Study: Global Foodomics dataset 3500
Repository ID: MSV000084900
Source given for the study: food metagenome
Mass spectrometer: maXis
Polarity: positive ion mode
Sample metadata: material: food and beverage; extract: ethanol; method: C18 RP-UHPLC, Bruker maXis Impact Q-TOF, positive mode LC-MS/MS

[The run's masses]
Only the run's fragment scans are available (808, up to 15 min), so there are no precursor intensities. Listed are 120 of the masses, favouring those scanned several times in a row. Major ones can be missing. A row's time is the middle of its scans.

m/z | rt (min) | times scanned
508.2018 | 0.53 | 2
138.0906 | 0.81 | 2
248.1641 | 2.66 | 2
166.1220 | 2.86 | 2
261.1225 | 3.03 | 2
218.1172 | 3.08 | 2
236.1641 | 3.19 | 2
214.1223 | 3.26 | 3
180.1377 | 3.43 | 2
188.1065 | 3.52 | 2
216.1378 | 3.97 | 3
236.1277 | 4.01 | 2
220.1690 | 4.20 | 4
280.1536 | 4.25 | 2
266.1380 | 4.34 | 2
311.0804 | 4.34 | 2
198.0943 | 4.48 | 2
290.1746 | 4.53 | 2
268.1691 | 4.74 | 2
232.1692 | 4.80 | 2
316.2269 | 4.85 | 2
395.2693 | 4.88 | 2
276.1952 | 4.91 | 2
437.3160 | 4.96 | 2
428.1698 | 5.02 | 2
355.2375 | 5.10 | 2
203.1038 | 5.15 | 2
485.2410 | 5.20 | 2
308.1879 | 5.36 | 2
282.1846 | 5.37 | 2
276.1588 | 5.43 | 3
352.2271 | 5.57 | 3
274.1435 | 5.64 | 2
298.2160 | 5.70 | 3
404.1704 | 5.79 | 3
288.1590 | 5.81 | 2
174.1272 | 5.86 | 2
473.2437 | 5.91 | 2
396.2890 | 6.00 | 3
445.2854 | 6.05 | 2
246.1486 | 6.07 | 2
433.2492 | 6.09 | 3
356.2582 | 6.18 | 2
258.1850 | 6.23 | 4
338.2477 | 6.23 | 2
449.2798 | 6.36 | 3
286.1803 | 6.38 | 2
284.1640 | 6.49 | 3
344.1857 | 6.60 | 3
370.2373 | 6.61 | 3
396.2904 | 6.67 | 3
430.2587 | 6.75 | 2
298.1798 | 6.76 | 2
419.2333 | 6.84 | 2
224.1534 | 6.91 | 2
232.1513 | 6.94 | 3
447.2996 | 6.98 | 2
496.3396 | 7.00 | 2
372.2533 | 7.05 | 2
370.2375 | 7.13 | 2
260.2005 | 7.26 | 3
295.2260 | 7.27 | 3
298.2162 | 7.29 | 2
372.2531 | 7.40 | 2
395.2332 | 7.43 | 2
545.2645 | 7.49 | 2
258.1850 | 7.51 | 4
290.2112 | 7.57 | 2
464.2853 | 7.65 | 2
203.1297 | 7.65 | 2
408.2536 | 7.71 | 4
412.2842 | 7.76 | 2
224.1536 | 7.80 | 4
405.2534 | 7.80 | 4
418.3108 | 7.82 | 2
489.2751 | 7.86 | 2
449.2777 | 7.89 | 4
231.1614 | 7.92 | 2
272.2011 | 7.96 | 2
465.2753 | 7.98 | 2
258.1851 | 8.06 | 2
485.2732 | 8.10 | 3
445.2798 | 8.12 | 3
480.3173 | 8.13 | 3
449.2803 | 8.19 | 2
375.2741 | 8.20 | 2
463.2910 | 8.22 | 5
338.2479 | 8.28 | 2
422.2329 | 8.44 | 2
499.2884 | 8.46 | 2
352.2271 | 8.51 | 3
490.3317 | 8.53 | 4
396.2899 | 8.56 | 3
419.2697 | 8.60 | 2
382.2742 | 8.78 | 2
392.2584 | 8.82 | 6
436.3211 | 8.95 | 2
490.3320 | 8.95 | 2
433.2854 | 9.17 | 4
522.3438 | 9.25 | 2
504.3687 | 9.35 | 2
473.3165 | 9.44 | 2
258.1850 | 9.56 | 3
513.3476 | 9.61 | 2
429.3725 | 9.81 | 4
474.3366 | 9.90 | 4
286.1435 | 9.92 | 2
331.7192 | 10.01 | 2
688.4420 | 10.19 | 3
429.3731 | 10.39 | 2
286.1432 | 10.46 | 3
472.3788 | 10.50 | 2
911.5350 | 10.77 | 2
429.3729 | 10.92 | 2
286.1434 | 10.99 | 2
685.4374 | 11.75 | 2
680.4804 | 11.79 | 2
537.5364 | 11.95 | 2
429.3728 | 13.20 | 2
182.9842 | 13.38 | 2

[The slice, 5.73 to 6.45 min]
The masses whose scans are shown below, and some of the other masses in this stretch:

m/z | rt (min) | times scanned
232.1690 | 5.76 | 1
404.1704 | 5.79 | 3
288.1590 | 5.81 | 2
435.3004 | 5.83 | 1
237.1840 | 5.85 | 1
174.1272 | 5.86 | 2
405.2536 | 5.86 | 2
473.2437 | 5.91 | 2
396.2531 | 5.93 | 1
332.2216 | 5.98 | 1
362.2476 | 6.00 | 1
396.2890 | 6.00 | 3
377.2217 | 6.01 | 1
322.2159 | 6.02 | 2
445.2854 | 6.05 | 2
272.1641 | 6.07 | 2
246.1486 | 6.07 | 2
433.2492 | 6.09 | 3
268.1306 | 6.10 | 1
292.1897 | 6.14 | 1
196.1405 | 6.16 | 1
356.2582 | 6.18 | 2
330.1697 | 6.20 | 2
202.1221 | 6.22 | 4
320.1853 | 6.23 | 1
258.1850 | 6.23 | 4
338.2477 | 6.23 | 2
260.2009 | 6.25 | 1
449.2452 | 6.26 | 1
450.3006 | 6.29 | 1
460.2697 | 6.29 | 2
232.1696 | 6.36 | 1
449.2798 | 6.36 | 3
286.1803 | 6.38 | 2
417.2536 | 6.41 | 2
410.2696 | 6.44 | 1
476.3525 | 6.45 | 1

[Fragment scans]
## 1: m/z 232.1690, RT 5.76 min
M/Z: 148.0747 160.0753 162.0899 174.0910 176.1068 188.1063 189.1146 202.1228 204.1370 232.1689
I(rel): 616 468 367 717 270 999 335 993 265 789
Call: Ion C15H22NO+, likely [M+H]+ of C15H21NO; structure open. Confidence 0.82.
Annotated peaks:
  m/z 232.1689 C15H22NO+ (precursor)
  m/z 204.1370 C13H18NO+ (C2H4 lost)
  m/z 188.1063 C12H14NO+ (C3H8 lost)
  m/z 176.1068 C11H14NO+ (C4H8 lost)
  m/z 174.0910 C11H12NO+ (C4H10 lost)
  m/z 162.0899 C10H12NO+ (C5H10 lost)
  m/z 160.0753 C10H10NO+ (C5H12 lost)
  m/z 148.0747 C9H10NO+ (C6H12 lost)

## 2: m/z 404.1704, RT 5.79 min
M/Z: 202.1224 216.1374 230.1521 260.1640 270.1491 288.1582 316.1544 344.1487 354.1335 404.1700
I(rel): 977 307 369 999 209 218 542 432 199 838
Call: Ion C21H26NO7+, likely [M+H]+ of C21H25NO7; structure open. Confidence 0.78.
Annotated peaks:
  m/z 404.1700 C21H26NO7+ (precursor)
  m/z 354.1335 C20H20NO5+
  m/z 344.1487 C19H22NO5+ (C2H4O2 lost)
  m/z 316.1544 C18H22NO4+ (C3H4O3 lost)
  m/z 288.1582 C17H22NO3+
  m/z 270.1491 C17H20NO2+
  m/z 260.1640 C16H22NO2+
  m/z 230.1521 C15H20NO+
  m/z 216.1374 C14H18NO+

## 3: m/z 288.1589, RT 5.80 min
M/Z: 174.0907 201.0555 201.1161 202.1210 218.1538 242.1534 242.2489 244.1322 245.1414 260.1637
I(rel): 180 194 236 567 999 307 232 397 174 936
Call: Ion formula C17H22NO3+; adduct and structure open. Confidence 0.99.
Annotated peaks:
  m/z 260.1637 C16H22NO2+ (CO lost)
  m/z 244.1322 C15H18NO2+ (C2H4O lost)
  m/z 242.1534 C16H20NO+ (CH2O2 lost)
  m/z 218.1538 C14H20NO+ (C3H2O2 lost)
  m/z 201.0555 C12H9O3+ (C5H13N lost)
  m/z 174.0907 C11H12NO+

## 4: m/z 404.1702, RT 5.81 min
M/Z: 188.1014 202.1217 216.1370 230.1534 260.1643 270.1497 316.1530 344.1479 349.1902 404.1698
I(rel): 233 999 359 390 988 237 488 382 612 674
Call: Ion C21H26NO7+, likely [M+H]+ of C21H25NO7; structure open. Confidence 0.76.
Annotated peaks:
  m/z 404.1698 C21H26NO7+ (precursor)
  m/z 344.1479 C19H22NO5+ (C2H4O2 lost)
  m/z 316.1530 C18H22NO4+ (C3H4O3 lost)
  m/z 270.1497 C17H20NO2+
  m/z 260.1643 C16H22NO2+
  m/z 230.1534 C15H20NO+
  m/z 216.1370 C14H18NO+

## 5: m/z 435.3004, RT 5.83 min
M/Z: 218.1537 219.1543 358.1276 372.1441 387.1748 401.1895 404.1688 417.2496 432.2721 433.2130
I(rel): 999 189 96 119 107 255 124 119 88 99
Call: Tentative composition C28H39N2O2+. Confidence 0.57.
Annotated peaks:
  m/z 218.1537 C14H20NO+

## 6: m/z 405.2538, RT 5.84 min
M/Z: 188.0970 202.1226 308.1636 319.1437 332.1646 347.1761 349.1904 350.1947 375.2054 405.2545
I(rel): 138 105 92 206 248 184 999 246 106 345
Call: Candidate ion formulas, none certain: C26H33N2O2+, score 0.50. The first would be C26H32N2O2 as [M+H]+. Assuming C26H33N2O2+: assigned ions: 375.2054 C24H27N2O2+, 349.1904 C22H25N2O2+, 347.1761 C22H23N2O2+, 332.1646 C22H22NO2+, 319.1437 C20H19N2O2+, 308.1636 C20H22NO2+. Precursor loses C4H8 to 349.1904.

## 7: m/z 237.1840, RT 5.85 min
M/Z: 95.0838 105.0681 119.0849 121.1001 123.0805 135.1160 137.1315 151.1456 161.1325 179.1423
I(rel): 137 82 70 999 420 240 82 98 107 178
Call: Ion formula C15H25O2+; adduct and structure open. Confidence 1.00.
Annotated peaks:
  m/z 179.1423 C12H19O+ (C3H6O lost)
  m/z 161.1325 C12H17+ (C3H8O2 lost)
  m/z 137.1315 C10H17+
  m/z 135.1160 C10H15+
  m/z 123.0805 C8H11O+
  m/z 121.1001 C9H13+
  m/z 119.0849 C9H11+
  m/z 105.0681 C8H9+
  m/z 95.0838 C7H11+

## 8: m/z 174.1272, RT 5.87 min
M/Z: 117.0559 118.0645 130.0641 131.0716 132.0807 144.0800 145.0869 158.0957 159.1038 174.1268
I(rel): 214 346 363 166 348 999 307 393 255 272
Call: Ion formula C12H16N+; adduct and structure open. Confidence 1.00.
Candidates for C12H15N [M+H]+, with the chance of each:
  2,2,4-Trimethyl-1,2-dihydroquinoline, CC1=CC(C)(C)Nc2ccccc21 (19%)
  2-ethyl-3-methyl-3,4-dihydroquinoline, CCC1=Nc2ccccc2CC1C (4%)
  4-ethyl-2-methyl-1,2-dihydroquinoline, CCC1=CC(C)Nc2ccccc21 (3%)
  something else (74%)
Annotated peaks:
  m/z 174.1268 C12H16N+ (precursor)
  m/z 158.0957 C11H12N+ (CH4 lost)
  m/z 144.0800 C10H10N+ (C2H6 lost)
  m/z 132.0807 C9H10N+ (C3H6 lost)
  m/z 130.0641 C9H8N+ (C3H8 lost)
  m/z 118.0645 C8H8N+ (C4H8 lost)

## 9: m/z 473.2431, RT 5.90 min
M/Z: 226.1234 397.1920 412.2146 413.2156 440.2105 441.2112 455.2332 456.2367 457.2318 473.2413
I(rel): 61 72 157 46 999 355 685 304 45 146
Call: Candidate ion formulas, none certain: C21H37N4O6S+, score 0.10. Precursor loses H2O to 455.2332.

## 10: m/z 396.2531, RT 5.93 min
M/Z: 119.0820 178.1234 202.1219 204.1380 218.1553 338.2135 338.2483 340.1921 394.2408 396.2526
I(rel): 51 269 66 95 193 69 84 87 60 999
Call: Tentative composition C25H34NO3+. Confidence 0.61.
Annotated peaks:
  m/z 396.2526 C25H34NO3+ (precursor)
  m/z 340.1921 C21H26NO3+ (C4H8 lost)
  m/z 338.2483 C23H32NO+ (C2H2O2 lost)
  m/z 204.1380 C13H18NO+
  m/z 178.1234 C11H16NO+

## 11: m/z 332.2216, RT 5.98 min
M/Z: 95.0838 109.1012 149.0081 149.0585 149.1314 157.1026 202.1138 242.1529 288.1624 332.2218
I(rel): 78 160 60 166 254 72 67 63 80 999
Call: Tentative composition C20H30NO3+. Confidence 0.76.
Annotated peaks:
  m/z 332.2218 C20H30NO3+ (precursor)
  m/z 242.1529 C16H20NO+ (C4H10O2 lost)
  m/z 149.1314 C11H17+
  m/z 149.0585 C9H9O2+
  m/z 109.1012 C8H13+
  m/z 95.0838 C7H11+

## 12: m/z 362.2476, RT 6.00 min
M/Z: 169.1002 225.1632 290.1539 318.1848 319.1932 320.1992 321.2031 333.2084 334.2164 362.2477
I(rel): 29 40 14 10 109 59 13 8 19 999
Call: Tentative composition C25H32NO+. Confidence 0.81.
Annotated peaks:
  m/z 362.2477 C25H32NO+ (precursor)
  m/z 334.2164 C23H28NO+ (C2H4 lost)
  m/z 320.1992 C22H26NO+ (C3H6 lost)
  m/z 318.1848 C22H24NO+ (C3H8 lost)
  m/z 290.1539 C20H20NO+ (C5H12 lost)
  m/z 225.1632 C17H21+
  m/z 169.1002 C13H13+

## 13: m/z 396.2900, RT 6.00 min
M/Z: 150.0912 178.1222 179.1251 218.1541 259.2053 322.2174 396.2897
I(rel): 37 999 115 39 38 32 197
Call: Ion C26H38NO2+, likely [M+H]+ of C26H37NO2; structure open. Confidence 0.86.
Annotated peaks:
  m/z 396.2897 C26H38NO2+ (precursor)
  m/z 178.1222 C11H16NO+

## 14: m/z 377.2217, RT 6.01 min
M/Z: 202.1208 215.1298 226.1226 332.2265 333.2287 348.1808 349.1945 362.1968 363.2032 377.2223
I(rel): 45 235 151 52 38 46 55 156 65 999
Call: Ion formula C24H29N2O2+; adduct and structure open. Confidence 0.96.
Annotated peaks:
  m/z 377.2223 C24H29N2O2+ (precursor)
  m/z 363.2032 C23H27N2O2+ (CH2 lost)
  m/z 333.2287 C23H29N2+ (CO2 lost)
  m/z 226.1226 C15H16NO+

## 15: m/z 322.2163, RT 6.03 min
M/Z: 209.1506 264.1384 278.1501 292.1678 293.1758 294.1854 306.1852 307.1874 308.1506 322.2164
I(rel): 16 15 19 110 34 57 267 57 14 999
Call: Ion formula C22H28NO+; adduct and structure open. Confidence 0.98.
Annotated peaks:
  m/z 322.2164 C22H28NO+ (precursor)
  m/z 306.1852 C21H24NO+ (CH4 lost)
  m/z 294.1854 C20H24NO+ (C2H4 lost)
  m/z 292.1678 C20H22NO+ (C2H6 lost)
  m/z 278.1501 C19H20NO+ (C3H8 lost)
  m/z 264.1384 C18H18NO+ (C4H10 lost)

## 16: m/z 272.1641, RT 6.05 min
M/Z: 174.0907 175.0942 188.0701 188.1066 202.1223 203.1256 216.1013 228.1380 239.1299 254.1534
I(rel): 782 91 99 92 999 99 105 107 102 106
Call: Ion C17H22NO2+, likely [M+H]+ of C17H21NO2; structure open. Confidence 0.96.
Annotated peaks:
  m/z 254.1534 C17H20NO+ (H2O lost)
  m/z 228.1380 C15H18NO+ (C2H4O lost)
  m/z 216.1013 C13H14NO2+ (C4H8 lost)
  m/z 188.1066 C12H14NO+ (C5H8O lost)
  m/z 188.0701 C11H10NO2+ (C6H12 lost)
  m/z 174.0907 C11H12NO+ (C6H10O lost)

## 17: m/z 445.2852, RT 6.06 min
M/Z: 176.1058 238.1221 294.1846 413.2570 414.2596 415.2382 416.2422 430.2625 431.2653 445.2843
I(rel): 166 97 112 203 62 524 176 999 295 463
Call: Tentative composition C29H37N2O2+. Confidence 0.51.
Annotated peaks:
  m/z 445.2843 C29H37N2O2+ (precursor)
  m/z 415.2382 C27H31N2O2+ (C2H6 lost)
  m/z 413.2570 C28H33N2O+ (CH4O lost)
  m/z 294.1846 C20H24NO+
  m/z 238.1221 C16H16NO+
  m/z 176.1058 C11H14NO+

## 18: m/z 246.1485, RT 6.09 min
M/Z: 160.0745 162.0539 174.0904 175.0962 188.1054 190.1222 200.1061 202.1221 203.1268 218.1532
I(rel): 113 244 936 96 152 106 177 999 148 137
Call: Ion formula C15H20NO2+; adduct and structure open. Confidence 0.99.
Annotated peaks:
  m/z 218.1532 C14H20NO+ (CO lost)
  m/z 200.1061 C13H14NO+ (C2H6O lost)
  m/z 190.1222 C12H16NO+ (C3H4O lost)
  m/z 188.1054 C12H14NO+ (C3H6O lost)
  m/z 174.0904 C11H12NO+ (C4H8O lost)
  m/z 162.0539 C9H8NO2+ (C6H12 lost)
  m/z 160.0745 C10H10NO+ (C5H10O lost)

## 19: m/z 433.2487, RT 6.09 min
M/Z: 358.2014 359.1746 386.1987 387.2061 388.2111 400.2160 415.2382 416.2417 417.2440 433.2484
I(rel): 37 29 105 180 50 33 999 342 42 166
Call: Candidate ion formulas, none certain: C27H33N2O3+, score 0.80. The first would be C27H32N2O3 as [M+H]+. Assuming C27H33N2O3+: fragments: 415.2382 C27H31N2O2+, 387.2061 C25H27N2O2+. Precursor loses H2O to 415.2382, C2H6O to 387.2061.

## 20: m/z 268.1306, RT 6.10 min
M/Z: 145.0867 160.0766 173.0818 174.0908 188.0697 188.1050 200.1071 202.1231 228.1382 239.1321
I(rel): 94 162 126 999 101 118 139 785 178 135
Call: Ion C15H19NNaO2+, likely [M+Na]+ of C15H19NO2; structure open. This ion alone may not settle the call. Confidence 0.76.
Annotated peaks:
  m/z 228.1382 C15H18NO+ (HNaO lost)
  m/z 200.1071 C13H14NO+ (C2H5NaO lost)
  m/z 188.0697 C11H10NO2+ (C4H9Na lost)
  m/z 174.0908 C11H12NO+ (C4H7NaO lost)

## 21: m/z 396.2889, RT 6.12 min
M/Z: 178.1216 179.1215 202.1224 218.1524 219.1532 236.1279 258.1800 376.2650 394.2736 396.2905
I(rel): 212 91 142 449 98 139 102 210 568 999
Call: Tentative composition C26H38NO2+.

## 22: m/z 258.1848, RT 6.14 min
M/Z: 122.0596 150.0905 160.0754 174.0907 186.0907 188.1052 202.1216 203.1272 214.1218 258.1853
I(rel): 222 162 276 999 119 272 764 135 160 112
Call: Ion C17H24NO+, likely [M+H]+ of C17H23NO; structure open. Confidence 0.81.
Annotated peaks:
  m/z 258.1853 C17H24NO+ (precursor)
  m/z 214.1218 C14H16NO+ (C3H8 lost)
  m/z 188.1052 C12H14NO+ (C5H10 lost)
  m/z 186.0907 C12H12NO+ (C5H12 lost)
  m/z 174.0907 C11H12NO+ (C6H12 lost)
  m/z 160.0754 C10H10NO+ (C7H14 lost)
  m/z 150.0905 C9H12NO+
  m/z 122.0596 C7H8NO+

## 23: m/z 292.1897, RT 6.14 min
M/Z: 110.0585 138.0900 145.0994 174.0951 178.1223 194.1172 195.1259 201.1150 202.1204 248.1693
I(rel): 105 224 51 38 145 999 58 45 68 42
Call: Tentative composition C17H26NO3+. Confidence 0.70.
Annotated peaks:
  m/z 194.1172 C11H16NO2+ (C6H10O lost)
  m/z 178.1223 C11H16NO+
  m/z 145.0994 C11H13+
  m/z 138.0900 C8H12NO+
  m/z 110.0585 C6H8NO+

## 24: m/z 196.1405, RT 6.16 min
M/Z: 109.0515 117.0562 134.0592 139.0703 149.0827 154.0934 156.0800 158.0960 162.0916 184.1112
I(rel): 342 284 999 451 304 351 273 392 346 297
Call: Precursor loses C3H6 to 154.0934.

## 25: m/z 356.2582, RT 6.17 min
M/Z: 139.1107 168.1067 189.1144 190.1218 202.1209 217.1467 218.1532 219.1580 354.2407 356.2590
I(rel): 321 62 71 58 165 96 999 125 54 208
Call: Tentative composition C23H34NO2+. This ion alone may not settle the call. Confidence 0.90.
Annotated peaks:
  m/z 356.2590 C23H34NO2+ (precursor)
  m/z 218.1532 C14H20NO+
  m/z 190.1218 C12H16NO+
  m/z 139.1107 C9H15O+

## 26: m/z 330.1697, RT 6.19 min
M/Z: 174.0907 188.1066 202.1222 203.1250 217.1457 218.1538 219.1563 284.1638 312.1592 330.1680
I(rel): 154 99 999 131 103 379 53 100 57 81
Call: Ion C19H24NO4+, likely [M+H]+ of C19H23NO4; structure open. Confidence 0.97.
Annotated peaks:
  m/z 330.1680 C19H24NO4+ (precursor)
  m/z 312.1592 C19H22NO3+ (H2O lost)
  m/z 284.1638 C18H22NO2+ (CH2O2 lost)
  m/z 218.1538 C14H20NO+
  m/z 188.1066 C12H14NO+
  m/z 174.0907 C11H12NO+

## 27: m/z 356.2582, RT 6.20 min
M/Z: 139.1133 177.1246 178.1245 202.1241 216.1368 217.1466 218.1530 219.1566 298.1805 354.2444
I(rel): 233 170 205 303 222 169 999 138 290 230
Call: Ion formula C23H34NO2+; adduct and structure open. This ion alone may not settle the call. Confidence 0.92.
Annotated peaks:
  m/z 298.1805 C19H24NO2+ (C4H10 lost)
  m/z 218.1530 C14H20NO+
  m/z 216.1368 C14H18NO+

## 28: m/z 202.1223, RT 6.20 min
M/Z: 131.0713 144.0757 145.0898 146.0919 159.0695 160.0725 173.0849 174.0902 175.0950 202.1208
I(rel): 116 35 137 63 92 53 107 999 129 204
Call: Candidate ion formulas, none certain: C13H16NO+, score 0.87. The first would be C13H15NO as [M+H]+. Precursor loses C2H4 to 174.0902.

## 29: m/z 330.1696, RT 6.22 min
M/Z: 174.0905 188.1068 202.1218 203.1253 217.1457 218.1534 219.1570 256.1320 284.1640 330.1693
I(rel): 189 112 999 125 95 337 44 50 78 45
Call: Ion C19H24NO4+, likely [M+H]+ of C19H23NO4; structure open. Confidence 0.97.
Annotated peaks:
  m/z 330.1693 C19H24NO4+ (precursor)
  m/z 284.1640 C18H22NO2+ (CH2O2 lost)
  m/z 256.1320 C16H18NO2+ (C3H6O2 lost)
  m/z 218.1534 C14H20NO+
  m/z 188.1068 C12H14NO+
  m/z 174.0905 C11H12NO+

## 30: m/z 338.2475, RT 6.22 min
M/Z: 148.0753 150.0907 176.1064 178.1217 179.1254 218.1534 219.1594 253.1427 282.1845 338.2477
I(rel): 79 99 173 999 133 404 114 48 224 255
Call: Ion C23H32NO+, likely [M+H]+ of C23H31NO; structure open. Confidence 0.99.
Annotated peaks:
  m/z 338.2477 C23H32NO+ (precursor)
  m/z 282.1845 C19H24NO+ (C4H8 lost)
  m/z 218.1534 C14H20NO+
  m/z 178.1217 C11H16NO+
  m/z 176.1064 C11H14NO+
  m/z 150.0907 C9H12NO+
  m/z 148.0753 C9H10NO+

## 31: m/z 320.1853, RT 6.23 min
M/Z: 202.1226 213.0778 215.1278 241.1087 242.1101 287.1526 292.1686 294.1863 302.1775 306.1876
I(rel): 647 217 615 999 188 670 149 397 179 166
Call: Tentative composition C18H26NO4+. Confidence 0.59.
Annotated peaks:
  m/z 215.1278 C11H19O4+

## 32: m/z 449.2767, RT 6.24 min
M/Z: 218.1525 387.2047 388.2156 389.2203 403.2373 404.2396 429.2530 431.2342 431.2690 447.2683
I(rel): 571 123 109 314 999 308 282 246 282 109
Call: Tentative composition C28H37N2O3+. A better scan would help confirm this. Confidence 0.78.
Annotated peaks:
  m/z 431.2690 C28H35N2O2+ (H2O lost)
  m/z 403.2373 C26H31N2O2+ (C2H6O lost)
  m/z 389.2203 C25H29N2O2+ (C3H8O lost)
  m/z 387.2047 C25H27N2O2+
  m/z 218.1525 C14H20NO+

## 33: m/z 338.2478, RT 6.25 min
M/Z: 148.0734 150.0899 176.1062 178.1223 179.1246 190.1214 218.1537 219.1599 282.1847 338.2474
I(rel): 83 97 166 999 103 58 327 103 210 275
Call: Ion C23H32NO+, likely [M+H]+ of C23H31NO; structure open. Confidence 0.97.
Annotated peaks:
  m/z 338.2474 C23H32NO+ (precursor)
  m/z 282.1847 C19H24NO+ (C4H8 lost)
  m/z 218.1537 C14H20NO+
  m/z 190.1214 C12H16NO+
  m/z 178.1223 C11H16NO+
  m/z 176.1062 C11H14NO+
  m/z 150.0899 C9H12NO+

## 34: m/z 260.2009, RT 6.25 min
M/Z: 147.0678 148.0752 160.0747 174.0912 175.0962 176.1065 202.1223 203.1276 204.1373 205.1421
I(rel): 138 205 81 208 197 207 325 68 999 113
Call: Ion C17H26NO+, likely [M+H]+ of C17H25NO; structure open. Confidence 0.73.
Annotated peaks:
  m/z 204.1373 C13H18NO+ (C4H8 lost)
  m/z 176.1065 C11H14NO+ (C6H12 lost)
  m/z 174.0912 C11H12NO+ (C6H14 lost)
  m/z 160.0747 C10H10NO+
  m/z 148.0752 C9H10NO+

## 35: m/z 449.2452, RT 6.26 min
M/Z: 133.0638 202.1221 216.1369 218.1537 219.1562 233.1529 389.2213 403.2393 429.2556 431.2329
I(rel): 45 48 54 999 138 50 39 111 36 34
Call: Candidate ion formulas, none certain: C27H33N2O4+, score 0.51; C24H37N2O4S+, score 0.42. The first would be C27H32N2O4 as [M+H]+. Assuming C27H33N2O4+: fragments: 403.2393 C26H31N2O2+, 233.1529 C15H21O2+, 218.1537 C14H20NO+, 216.1369 C14H18NO+, 133.0638 C9H9O+. Precursor loses CH2O2 to 403.2393.

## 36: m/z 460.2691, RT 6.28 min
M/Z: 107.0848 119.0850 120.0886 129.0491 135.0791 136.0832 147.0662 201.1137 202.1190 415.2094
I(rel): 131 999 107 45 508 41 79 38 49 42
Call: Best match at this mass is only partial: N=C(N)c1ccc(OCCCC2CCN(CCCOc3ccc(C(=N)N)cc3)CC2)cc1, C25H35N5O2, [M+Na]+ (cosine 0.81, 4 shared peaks). Low-mass fragments fit 119.0850 C9H11+.

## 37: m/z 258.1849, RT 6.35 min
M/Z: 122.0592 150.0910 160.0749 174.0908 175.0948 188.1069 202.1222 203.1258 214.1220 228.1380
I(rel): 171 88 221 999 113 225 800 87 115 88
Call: Ion C17H24NO+, likely [M+H]+ of C17H23NO; structure open. Confidence 0.81.
Annotated peaks:
  m/z 228.1380 C15H18NO+ (C2H6 lost)
  m/z 214.1220 C14H16NO+ (C3H8 lost)
  m/z 188.1069 C12H14NO+ (C5H10 lost)
  m/z 174.0908 C11H12NO+ (C6H12 lost)
  m/z 160.0749 C10H10NO+ (C7H14 lost)
  m/z 150.0910 C9H12NO+
  m/z 122.0592 C7H8NO+

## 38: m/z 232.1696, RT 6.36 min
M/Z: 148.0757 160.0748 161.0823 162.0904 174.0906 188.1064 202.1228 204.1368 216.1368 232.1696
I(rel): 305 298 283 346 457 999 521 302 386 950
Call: Ion C15H22NO+, likely [M+H]+ of C15H21NO; structure open. Confidence 0.81.
Annotated peaks:
  m/z 232.1696 C15H22NO+ (precursor)
  m/z 216.1368 C14H18NO+ (CH4 lost)
  m/z 204.1368 C13H18NO+ (C2H4 lost)
  m/z 188.1064 C12H14NO+ (C3H8 lost)
  m/z 174.0906 C11H12NO+ (C4H10 lost)
  m/z 162.0904 C10H12NO+ (C5H10 lost)
  m/z 160.0748 C10H10NO+ (C5H12 lost)
  m/z 148.0757 C9H10NO+ (C6H12 lost)

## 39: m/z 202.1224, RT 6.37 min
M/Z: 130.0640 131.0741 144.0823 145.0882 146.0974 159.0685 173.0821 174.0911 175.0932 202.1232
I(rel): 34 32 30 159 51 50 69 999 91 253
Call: Ion formula C13H16NO+; adduct and structure open. Confidence 1.00.
Annotated peaks:
  m/z 174.0911 C11H12NO+ (C2H4 lost)

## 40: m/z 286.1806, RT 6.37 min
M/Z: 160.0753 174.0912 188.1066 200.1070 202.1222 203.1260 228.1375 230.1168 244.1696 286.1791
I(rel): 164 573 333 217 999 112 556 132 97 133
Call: Ion C18H24NO2+, likely [M+H]+ of C18H23NO2; structure open. Confidence 0.85.
Annotated peaks:
  m/z 286.1791 C18H24NO2+ (precursor)
  m/z 244.1696 C16H22NO+ (C2H2O lost)
  m/z 230.1168 C14H16NO2+ (C4H8 lost)
  m/z 228.1375 C15H18NO+ (C3H6O lost)
  m/z 200.1070 C13H14NO+ (C5H10O lost)
  m/z 188.1066 C12H14NO+ (C6H10O lost)
  m/z 174.0912 C11H12NO+
  m/z 160.0753 C10H10NO+

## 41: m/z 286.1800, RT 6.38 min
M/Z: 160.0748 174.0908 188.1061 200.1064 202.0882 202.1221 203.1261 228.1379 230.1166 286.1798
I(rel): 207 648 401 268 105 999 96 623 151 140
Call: Ion C18H24NO2+, likely [M+H]+ of C18H23NO2; structure open. Confidence 0.85.
Annotated peaks:
  m/z 286.1798 C18H24NO2+ (precursor)
  m/z 230.1166 C14H16NO2+ (C4H8 lost)
  m/z 228.1379 C15H18NO+ (C3H6O lost)
  m/z 200.1064 C13H14NO+ (C5H10O lost)
  m/z 188.1061 C12H14NO+ (C6H10O lost)
  m/z 174.0908 C11H12NO+
  m/z 160.0748 C10H10NO+

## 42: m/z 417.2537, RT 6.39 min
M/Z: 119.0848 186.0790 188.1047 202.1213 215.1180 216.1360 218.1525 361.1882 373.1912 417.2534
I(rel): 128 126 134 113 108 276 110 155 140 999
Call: Tentative composition C27H33N2O2+. Confidence 0.51.
Annotated peaks:
  m/z 417.2534 C27H33N2O2+ (precursor)
  m/z 373.1912 C24H25N2O2+ (C3H8 lost)
  m/z 361.1882 C23H25N2O2+ (C4H8 lost)
  m/z 218.1525 C14H20NO+
  m/z 216.1360 C14H18NO+
  m/z 215.1180 C13H15N2O+
  m/z 188.1047 C12H14NO+
  m/z 119.0848 C9H11+

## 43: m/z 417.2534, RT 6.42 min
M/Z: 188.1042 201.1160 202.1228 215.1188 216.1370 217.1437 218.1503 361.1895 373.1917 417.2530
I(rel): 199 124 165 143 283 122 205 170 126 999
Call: Tentative composition C27H33N2O2+. Confidence 0.51.
Annotated peaks:
  m/z 417.2530 C27H33N2O2+ (precursor)
  m/z 373.1917 C24H25N2O2+ (C3H8 lost)
  m/z 361.1895 C23H25N2O2+ (C4H8 lost)
  m/z 216.1370 C14H18NO+
  m/z 215.1188 C13H15N2O+

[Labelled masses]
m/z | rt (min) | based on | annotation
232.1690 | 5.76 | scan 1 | probably C15H21NO [M+H]+
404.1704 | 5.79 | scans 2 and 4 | probably C21H25NO7 [M+H]+
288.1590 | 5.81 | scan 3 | C17H22NO3+
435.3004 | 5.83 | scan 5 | tentatively C28H39N2O2+
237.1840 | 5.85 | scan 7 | C15H25O2+
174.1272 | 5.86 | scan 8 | C12H16N+
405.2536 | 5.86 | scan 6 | not assigned
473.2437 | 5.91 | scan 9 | not assigned
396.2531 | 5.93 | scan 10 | tentatively C25H34NO3+
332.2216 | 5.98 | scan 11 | tentatively C20H30NO3+
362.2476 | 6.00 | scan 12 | tentatively C25H32NO+
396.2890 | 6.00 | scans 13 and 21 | probably C26H37NO2 [M+H]+
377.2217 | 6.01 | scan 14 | C24H29N2O2+
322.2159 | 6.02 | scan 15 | C22H28NO+
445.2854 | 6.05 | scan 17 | tentatively C29H37N2O2+
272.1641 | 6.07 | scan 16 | probably C17H21NO2 [M+H]+
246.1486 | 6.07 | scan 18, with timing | probably [M+H]+ of the molecule that gives 268.1306 (C15H19NO2)
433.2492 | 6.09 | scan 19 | not assigned
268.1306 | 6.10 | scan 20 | probably C15H19NO2 [M+Na]+
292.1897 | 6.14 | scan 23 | tentatively C17H26NO3+
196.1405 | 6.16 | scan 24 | not assigned
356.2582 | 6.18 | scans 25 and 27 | tentatively C23H34NO2+
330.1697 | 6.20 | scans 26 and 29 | probably C19H23NO4 [M+H]+
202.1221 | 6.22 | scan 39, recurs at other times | C13H16NO+ (perhaps background, or a peak's tail)
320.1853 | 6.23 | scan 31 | tentatively C18H26NO4+
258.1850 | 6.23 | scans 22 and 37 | probably C17H23NO [M+H]+
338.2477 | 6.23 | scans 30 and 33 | probably C23H31NO [M+H]+
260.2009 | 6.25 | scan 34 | probably C17H25NO [M+H]+
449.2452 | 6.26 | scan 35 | not assigned
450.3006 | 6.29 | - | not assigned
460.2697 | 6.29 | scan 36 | not assigned
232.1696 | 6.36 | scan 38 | probably C15H21NO [M+H]+
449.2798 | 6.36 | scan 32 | tentatively C28H37N2O3+
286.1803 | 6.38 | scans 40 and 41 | probably C18H23NO2 [M+H]+
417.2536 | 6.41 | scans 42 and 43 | tentatively C27H33N2O2+
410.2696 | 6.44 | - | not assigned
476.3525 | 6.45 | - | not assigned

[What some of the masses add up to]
- At 6.10 min, 2 masses probably come from one molecule, C15H19NO2: 268.1306 [M+Na]+ and 246.1486 [M+H]+.